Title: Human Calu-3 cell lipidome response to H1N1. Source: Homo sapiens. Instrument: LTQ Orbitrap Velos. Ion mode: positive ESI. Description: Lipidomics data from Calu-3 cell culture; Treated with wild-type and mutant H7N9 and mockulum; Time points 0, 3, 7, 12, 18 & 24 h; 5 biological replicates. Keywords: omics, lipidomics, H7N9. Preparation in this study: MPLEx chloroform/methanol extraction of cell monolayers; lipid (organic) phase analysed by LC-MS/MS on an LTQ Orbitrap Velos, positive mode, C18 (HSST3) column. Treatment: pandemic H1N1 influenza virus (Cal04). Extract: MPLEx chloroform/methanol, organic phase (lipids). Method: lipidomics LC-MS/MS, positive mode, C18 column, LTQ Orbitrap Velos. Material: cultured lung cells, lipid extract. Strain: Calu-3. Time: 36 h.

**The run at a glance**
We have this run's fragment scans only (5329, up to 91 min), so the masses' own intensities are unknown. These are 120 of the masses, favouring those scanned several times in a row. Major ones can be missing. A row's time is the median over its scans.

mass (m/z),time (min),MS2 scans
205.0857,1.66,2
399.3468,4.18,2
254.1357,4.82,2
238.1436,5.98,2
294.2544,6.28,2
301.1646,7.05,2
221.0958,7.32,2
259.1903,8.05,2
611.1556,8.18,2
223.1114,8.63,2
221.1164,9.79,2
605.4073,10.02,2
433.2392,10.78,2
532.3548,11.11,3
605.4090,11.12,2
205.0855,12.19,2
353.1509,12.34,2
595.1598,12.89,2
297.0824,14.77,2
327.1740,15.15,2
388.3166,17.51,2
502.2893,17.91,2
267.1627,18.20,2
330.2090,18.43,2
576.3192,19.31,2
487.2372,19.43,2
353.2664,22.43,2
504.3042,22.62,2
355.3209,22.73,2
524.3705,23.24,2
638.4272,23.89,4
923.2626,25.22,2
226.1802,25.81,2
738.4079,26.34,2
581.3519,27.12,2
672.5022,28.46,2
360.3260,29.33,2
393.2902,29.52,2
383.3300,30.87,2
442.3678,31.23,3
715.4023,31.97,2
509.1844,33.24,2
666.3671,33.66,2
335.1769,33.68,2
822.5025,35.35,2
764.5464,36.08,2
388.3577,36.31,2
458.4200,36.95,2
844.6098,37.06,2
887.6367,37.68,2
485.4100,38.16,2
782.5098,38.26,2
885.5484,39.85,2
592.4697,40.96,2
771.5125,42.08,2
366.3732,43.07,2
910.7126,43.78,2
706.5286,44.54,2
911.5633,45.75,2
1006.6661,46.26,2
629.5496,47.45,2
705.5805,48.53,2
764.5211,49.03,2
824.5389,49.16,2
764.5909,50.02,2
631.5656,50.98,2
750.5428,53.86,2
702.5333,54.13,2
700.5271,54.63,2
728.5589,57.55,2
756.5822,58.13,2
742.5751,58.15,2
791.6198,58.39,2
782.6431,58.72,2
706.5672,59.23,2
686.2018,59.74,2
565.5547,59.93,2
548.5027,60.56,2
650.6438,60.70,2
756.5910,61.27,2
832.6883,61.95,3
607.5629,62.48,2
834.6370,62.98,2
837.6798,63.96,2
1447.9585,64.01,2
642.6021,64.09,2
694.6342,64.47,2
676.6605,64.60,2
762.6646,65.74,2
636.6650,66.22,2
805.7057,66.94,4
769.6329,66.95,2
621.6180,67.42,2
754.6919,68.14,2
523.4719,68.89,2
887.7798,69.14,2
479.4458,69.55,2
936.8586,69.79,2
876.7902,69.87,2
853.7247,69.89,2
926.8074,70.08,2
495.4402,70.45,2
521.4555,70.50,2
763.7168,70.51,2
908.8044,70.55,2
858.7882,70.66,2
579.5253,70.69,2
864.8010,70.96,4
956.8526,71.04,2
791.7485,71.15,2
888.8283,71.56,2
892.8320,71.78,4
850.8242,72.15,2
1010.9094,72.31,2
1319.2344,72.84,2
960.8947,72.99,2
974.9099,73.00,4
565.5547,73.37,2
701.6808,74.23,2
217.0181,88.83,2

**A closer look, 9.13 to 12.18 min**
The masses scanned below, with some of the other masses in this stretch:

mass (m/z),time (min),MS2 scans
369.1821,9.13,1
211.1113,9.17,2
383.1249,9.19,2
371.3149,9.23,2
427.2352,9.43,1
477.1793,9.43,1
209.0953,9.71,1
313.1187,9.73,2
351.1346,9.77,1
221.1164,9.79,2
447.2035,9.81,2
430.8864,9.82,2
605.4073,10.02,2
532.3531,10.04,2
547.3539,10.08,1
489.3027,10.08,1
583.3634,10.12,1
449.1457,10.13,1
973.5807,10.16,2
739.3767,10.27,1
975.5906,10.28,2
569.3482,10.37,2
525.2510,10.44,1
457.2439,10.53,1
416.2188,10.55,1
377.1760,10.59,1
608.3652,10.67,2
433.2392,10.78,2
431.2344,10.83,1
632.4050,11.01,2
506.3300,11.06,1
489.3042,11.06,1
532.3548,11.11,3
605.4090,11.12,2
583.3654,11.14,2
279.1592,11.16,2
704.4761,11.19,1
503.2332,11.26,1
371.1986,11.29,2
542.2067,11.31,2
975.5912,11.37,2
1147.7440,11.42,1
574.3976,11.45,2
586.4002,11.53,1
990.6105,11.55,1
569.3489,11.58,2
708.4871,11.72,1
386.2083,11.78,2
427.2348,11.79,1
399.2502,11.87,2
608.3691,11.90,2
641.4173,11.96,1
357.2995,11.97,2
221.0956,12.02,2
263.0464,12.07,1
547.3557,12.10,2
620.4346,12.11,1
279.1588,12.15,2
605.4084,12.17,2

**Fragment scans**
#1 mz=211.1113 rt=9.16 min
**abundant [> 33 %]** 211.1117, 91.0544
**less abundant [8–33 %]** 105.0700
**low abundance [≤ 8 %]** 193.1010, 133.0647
C15H15O+; most likely C15H14O as [M+H]+. No structure assigned. Class: Linear 1,3-diarylpropanoids.
Fragment ions:
- 91.0544 C7H7+ (loss of C8H8O)
- 105.0700 C8H9+ (loss of C7H6O)
- 193.1010 C15H13+ (loss of H2O)
- 211.1117 C15H15O+ precursor

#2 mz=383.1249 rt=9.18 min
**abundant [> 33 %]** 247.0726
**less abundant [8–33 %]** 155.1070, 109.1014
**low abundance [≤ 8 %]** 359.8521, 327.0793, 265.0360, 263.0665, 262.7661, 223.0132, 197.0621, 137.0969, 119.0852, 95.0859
C23H20NaO4+; most likely C23H20O4 as [M+Na]+. No structure assigned.
Fragment ions:
- 109.1014 C8H13+
- 247.0726 C15H12NaO2+ (loss of C8H8O2)
- 263.0665 C15H12NaO3+ (loss of C8H8O)

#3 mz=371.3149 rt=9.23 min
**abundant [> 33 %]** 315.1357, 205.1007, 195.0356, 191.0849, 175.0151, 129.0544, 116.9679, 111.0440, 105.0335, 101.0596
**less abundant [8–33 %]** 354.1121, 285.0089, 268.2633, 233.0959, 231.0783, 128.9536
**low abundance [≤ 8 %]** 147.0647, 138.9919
C22H43O4+; most likely C22H42O4 as [M+H]+. No structure assigned.

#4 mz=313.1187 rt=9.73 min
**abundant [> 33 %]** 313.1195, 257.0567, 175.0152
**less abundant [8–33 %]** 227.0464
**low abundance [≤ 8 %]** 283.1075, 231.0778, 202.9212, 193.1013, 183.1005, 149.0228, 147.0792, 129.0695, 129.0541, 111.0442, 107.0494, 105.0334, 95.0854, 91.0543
Precursor loses C4H8 to 257.0567. Fragments with one fitting formula: 129.0695 C10H9+, 111.0442 C6H7O2+, 91.0543 C7H7+. Commonly read as 91.0543 (benzyl or tropylium), though other structures fit. Formula candidates: C15H22O5P+ 0.13.

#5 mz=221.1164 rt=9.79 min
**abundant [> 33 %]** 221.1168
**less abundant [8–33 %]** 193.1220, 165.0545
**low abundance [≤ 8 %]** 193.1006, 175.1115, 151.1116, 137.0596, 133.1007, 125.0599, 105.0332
C13H17O3+; most likely C13H16O3 as [M+H]+. No structure assigned.
Ranked candidates for C13H16O3 [M+H]+:
- 8-methoxy-2,2-dimethyl-3,4-dihydrochromene-6-carbaldehyde, COc1cc(C=O)cc2c1OC(C)(C)CC2, p=20%
- 7-methoxy-2,2-dimethyl-3,4-dihydrochromene-6-carbaldehyde, COc1cc2c(cc1C=O)CCC(C)(C)O2, p=4%
- 2-hydroxy-4-methoxy-5-(2-methylbut-3-en-2-yl)benzaldehyde, C=CC(C)(C)c1cc(C=O)c(O)cc1OC, p=3%
- something else, p=73%
Fragment ions:
- 105.0332 C7H5O+ (loss of C6H12O2)
- 125.0599 C7H9O2+ (loss of C6H8O)
- 133.1007 C10H13+ (loss of C3H4O3)
- 137.0596 C8H9O2+ (loss of C5H8O)
- 151.1116 C10H15O+ (loss of C3H2O2)
- 165.0545 C9H9O3+ (loss of C4H8)
- 175.1115 C12H15O+ (loss of CH2O2)
- 193.1220 C12H17O2+ (loss of CO)
- 221.1168 C13H17O3+ precursor

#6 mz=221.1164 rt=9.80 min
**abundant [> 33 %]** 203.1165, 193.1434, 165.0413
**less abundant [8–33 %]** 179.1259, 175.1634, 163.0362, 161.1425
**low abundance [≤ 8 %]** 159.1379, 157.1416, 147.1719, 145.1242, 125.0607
The ion is C13H17O3+. This scan alone may not settle the call. Some main peaks are unassigned, so the spectrum may be mixed.

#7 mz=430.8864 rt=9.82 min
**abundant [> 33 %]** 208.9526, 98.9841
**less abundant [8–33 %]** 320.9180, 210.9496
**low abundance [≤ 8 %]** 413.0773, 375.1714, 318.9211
Likely inorganic or metal-containing ion.

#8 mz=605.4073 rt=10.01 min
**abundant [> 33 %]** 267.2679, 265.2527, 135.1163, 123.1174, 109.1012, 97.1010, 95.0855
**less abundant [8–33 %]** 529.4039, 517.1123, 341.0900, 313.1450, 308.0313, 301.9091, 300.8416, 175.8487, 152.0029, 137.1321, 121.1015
Fragments with one fitting formula: 137.1321 C10H17+, 135.1163 C10H15+, 123.1174 C9H15+, 121.1015 C9H13+, 109.1012 C8H13+, 97.1010 C7H13+, 95.0855 C7H11+. Formula candidates: C32H61O8S+ 0.30.

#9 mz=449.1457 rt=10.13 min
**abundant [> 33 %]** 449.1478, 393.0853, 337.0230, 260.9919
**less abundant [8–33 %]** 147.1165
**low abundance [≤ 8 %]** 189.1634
Fragments with one fitting formula: 147.1165 C11H15+. Formula candidates: C21H26N2O7P+ 0.13.

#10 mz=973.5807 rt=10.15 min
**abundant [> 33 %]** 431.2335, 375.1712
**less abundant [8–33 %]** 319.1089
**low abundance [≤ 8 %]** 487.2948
Tentative composition C58H87O8P2+.
Fragment ions:
- 319.1089 C17H20O4P+

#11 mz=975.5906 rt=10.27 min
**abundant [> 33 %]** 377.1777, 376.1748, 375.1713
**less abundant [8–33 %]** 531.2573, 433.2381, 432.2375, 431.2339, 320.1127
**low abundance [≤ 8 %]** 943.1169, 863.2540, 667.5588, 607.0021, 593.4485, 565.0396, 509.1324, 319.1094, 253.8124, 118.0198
Tentative composition C58H87O8P2+. The selected precursor is its M+2 isotope peak.

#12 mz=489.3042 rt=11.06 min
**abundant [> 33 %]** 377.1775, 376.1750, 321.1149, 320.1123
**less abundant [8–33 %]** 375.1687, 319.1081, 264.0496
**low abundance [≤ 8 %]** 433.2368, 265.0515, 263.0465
Tentative composition C29H44O4P+. The selected precursor is its M+2 isotope peak.

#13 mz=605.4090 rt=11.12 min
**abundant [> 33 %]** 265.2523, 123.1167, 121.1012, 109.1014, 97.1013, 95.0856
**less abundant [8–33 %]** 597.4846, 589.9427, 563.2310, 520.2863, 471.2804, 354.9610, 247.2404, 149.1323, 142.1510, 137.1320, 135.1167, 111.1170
Fragments with one fitting formula: 149.1323 C11H17+, 137.1320 C10H17+, 135.1167 C10H15+, 123.1167 C9H15+, 121.1012 C9H13+, 111.1170 C8H15+, 109.1014 C8H13+, 97.1013 C7H13+, 95.0856 C7H11+.

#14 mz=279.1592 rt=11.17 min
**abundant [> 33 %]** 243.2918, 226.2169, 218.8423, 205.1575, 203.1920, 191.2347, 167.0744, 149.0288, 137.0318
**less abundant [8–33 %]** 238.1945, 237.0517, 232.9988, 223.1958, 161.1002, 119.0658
The ion is C16H23O4+. This scan alone may not settle the call.

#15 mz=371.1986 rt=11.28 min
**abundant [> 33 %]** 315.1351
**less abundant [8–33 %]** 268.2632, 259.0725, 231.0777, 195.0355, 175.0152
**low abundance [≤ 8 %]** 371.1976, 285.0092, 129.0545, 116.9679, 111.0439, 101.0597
Precursor loses C4H8 to 315.1351. Formula candidates: C19H32O5P+ 0.22.

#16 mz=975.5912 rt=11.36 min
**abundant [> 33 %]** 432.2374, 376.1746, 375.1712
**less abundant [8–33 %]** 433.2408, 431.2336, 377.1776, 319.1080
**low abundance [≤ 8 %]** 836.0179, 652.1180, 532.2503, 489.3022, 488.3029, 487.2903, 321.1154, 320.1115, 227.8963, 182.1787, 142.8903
Tentative composition C58H87O8P2+. The selected precursor is its M+2 isotope peak.

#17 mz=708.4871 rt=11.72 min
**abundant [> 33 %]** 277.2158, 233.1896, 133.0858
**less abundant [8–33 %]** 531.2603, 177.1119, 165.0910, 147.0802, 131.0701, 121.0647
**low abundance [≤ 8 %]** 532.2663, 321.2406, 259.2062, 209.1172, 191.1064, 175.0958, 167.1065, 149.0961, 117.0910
C36H70NO12+; most likely C36H66O12 as [M+NH4]+. No structure assigned.
Ranked candidates for C36H66O12 [M+NH4]+:
- Octoxynol-11, CC(C)(C)CC(C)(C)c1ccc(OCCOCCOCCOCCOCCOCCOCCOCCOCCOCCOCCO)cc1, p=26%
- CCCCCCCCc1ccc(OCCOCCOCCOCCOCCOCCOCCOCCOCCOCCOCCO)cc1, p=20%
- something else, p=54%
Fragment ions:
- 121.0647 C8H9O+
- 131.0701 C6H11O3+
- 133.0858 C6H13O3+
- 147.0802 C10H11O+
- 149.0961 C10H13O+
- 165.0910 C10H13O2+
- 167.1065 C10H15O2+
- 175.0958 C8H15O4+
- 177.1119 C8H17O4+
- 191.1064 C12H15O2+
- 209.1172 C12H17O3+
- 233.1896 C16H25O+
- 259.2062 C18H27O+
- 277.2158 C18H29O2+
- 321.2406 C20H33O3+

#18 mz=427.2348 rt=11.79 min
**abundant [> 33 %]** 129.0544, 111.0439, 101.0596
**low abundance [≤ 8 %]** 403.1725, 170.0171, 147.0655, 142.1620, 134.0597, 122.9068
Fragments with one fitting formula: 101.0596 C5H9O2+. Formula candidates: C23H31N4O4+ 0.09.

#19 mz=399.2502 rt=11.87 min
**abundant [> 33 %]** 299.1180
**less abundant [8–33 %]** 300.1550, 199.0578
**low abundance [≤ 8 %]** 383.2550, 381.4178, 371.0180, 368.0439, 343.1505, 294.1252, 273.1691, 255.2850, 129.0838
The ion is C18H40O7P+. This scan alone may not settle the call. Some main peaks are unassigned, so the spectrum may be mixed.

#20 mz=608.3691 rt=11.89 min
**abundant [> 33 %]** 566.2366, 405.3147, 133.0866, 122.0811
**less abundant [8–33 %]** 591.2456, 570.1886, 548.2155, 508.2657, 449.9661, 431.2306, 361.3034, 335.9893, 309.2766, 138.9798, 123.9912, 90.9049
Fragments with one fitting formula: 133.0866 C6H13O3+, 122.0811 C4H12NO3+. Commonly read as 133.0866 (polyethylene glycol unit), though other structures fit.

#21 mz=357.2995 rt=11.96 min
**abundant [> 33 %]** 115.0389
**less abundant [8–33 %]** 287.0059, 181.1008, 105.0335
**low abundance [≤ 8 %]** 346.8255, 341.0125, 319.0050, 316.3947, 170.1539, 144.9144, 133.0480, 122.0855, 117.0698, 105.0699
C21H41O4+; most likely C21H40O4 as [M+H]+. No structure assigned. Class: Fatty Acyls.
Fragment ions:
- 105.0335 C7H5O+
- 105.0699 C8H9+
- 115.0389 C5H7O3+
- 117.0698 C9H9+

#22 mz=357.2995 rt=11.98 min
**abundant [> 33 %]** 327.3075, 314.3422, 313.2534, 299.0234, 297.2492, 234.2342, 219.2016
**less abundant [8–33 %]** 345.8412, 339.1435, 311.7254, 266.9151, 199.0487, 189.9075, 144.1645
The ion is C21H41O4+. This scan alone may not settle the call.

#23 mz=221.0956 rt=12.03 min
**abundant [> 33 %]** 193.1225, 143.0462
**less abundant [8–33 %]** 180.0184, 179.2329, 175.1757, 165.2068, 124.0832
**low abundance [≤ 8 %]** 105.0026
The ion is C16H13O+. This scan alone may not settle the call. Some main peaks are unassigned, so the spectrum may be mixed.

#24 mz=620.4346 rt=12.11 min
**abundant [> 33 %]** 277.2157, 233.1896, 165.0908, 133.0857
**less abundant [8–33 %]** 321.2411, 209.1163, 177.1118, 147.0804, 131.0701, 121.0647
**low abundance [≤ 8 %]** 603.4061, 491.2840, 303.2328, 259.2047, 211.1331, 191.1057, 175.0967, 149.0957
C32H62NO10+; most likely C32H58O10 as [M+NH4]+. No structure assigned. Class: Benzene and substituted derivatives.
Ranked candidates for C32H58O10 [M+NH4]+:
- Igepal CA, CC(C)(C)CC(C)(C)c1ccc(OCCOCCOCCOCCOCCOCCOCCOCCOCCO)cc1, p=44%
- CCCCCCCCc1ccc(OCCOCCOCCOCCOCCOCCOCCOCCOCCO)cc1, p=14%
- something else, p=42%
Fragment ions:
- 121.0647 C8H9O+
- 131.0701 C6H11O3+
- 133.0857 C6H13O3+
- 147.0804 C10H11O+
- 165.0908 C10H13O2+
- 177.1118 C8H17O4+
- 209.1163 C12H17O3+
- 233.1896 C16H25O+
- 259.2047 C18H27O+
- 277.2157 C18H29O2+
- 321.2411 C20H33O3+
- 491.2840 C24H43O10+ (loss of C8H19N)

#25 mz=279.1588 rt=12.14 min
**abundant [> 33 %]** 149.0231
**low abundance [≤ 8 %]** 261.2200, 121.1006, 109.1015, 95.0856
Tentatively Dibutyl phthalate, CCCCOC(=O)c1ccccc1C(=O)OCCCC or a related isomer (C16H22O4, [M+H]+). Class: Benzene and substituted derivatives.
Fragment ions:
- 149.0231 C8H5O3+ (loss of C8H18O)

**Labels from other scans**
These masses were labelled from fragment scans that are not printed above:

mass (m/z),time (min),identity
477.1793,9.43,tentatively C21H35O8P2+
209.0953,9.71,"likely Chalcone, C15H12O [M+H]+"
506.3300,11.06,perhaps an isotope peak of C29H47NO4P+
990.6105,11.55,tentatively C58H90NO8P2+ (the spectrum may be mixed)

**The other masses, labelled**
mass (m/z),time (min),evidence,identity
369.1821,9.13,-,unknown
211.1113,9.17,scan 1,probably C15H14O [M+H]+
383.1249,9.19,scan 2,probably C23H20O4 [M+Na]+
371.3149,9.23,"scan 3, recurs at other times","probably C22H42O4 [M+H]+ (perhaps background, or a peak's tail)"
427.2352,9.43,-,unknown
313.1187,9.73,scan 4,unknown
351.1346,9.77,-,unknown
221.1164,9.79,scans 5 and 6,probably C13H16O3 [M+H]+
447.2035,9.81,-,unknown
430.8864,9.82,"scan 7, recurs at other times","probably an inorganic or metal-containing ion (perhaps background, or a peak's tail)"
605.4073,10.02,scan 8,unknown
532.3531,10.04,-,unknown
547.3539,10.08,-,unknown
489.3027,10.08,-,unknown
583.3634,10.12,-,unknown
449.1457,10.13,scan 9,unknown
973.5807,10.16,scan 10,tentatively C58H87O8P2+
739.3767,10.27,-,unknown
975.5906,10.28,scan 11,perhaps an isotope peak of C58H87O8P2+
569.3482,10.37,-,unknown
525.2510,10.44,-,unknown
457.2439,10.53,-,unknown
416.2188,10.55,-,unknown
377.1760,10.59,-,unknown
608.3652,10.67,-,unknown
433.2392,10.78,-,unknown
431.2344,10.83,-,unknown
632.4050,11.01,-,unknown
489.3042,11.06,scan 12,perhaps an isotope peak of C29H44O4P+
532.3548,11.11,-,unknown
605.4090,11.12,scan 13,unknown
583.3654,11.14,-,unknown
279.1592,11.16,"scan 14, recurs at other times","probably C16H23O4+ (perhaps background, or a peak's tail)"
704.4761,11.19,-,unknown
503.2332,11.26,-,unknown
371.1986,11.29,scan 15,unknown
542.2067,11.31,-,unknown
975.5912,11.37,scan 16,perhaps an isotope peak of C58H87O8P2+
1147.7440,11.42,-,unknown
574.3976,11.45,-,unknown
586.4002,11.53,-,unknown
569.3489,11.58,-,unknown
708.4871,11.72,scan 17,probably C36H66O12 [M+NH4]+
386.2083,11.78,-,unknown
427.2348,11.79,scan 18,unknown
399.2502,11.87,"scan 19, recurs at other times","probably C18H40O7P+ (the spectrum may be mixed) (perhaps background, or a peak's tail)"
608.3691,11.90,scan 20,unknown
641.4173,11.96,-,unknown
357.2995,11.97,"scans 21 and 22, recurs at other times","probably C21H40O4 [M+H]+ (perhaps background, or a peak's tail)"
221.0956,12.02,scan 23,probably C16H13O+ (the spectrum may be mixed)
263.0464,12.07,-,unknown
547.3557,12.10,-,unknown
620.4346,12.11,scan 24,probably C32H58O10 [M+NH4]+
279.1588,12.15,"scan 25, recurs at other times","tentatively Dibutyl phthalate or an isomer, C16H22O4 [M+H]+, usually a lab contaminant (perhaps background, or a peak's tail)"
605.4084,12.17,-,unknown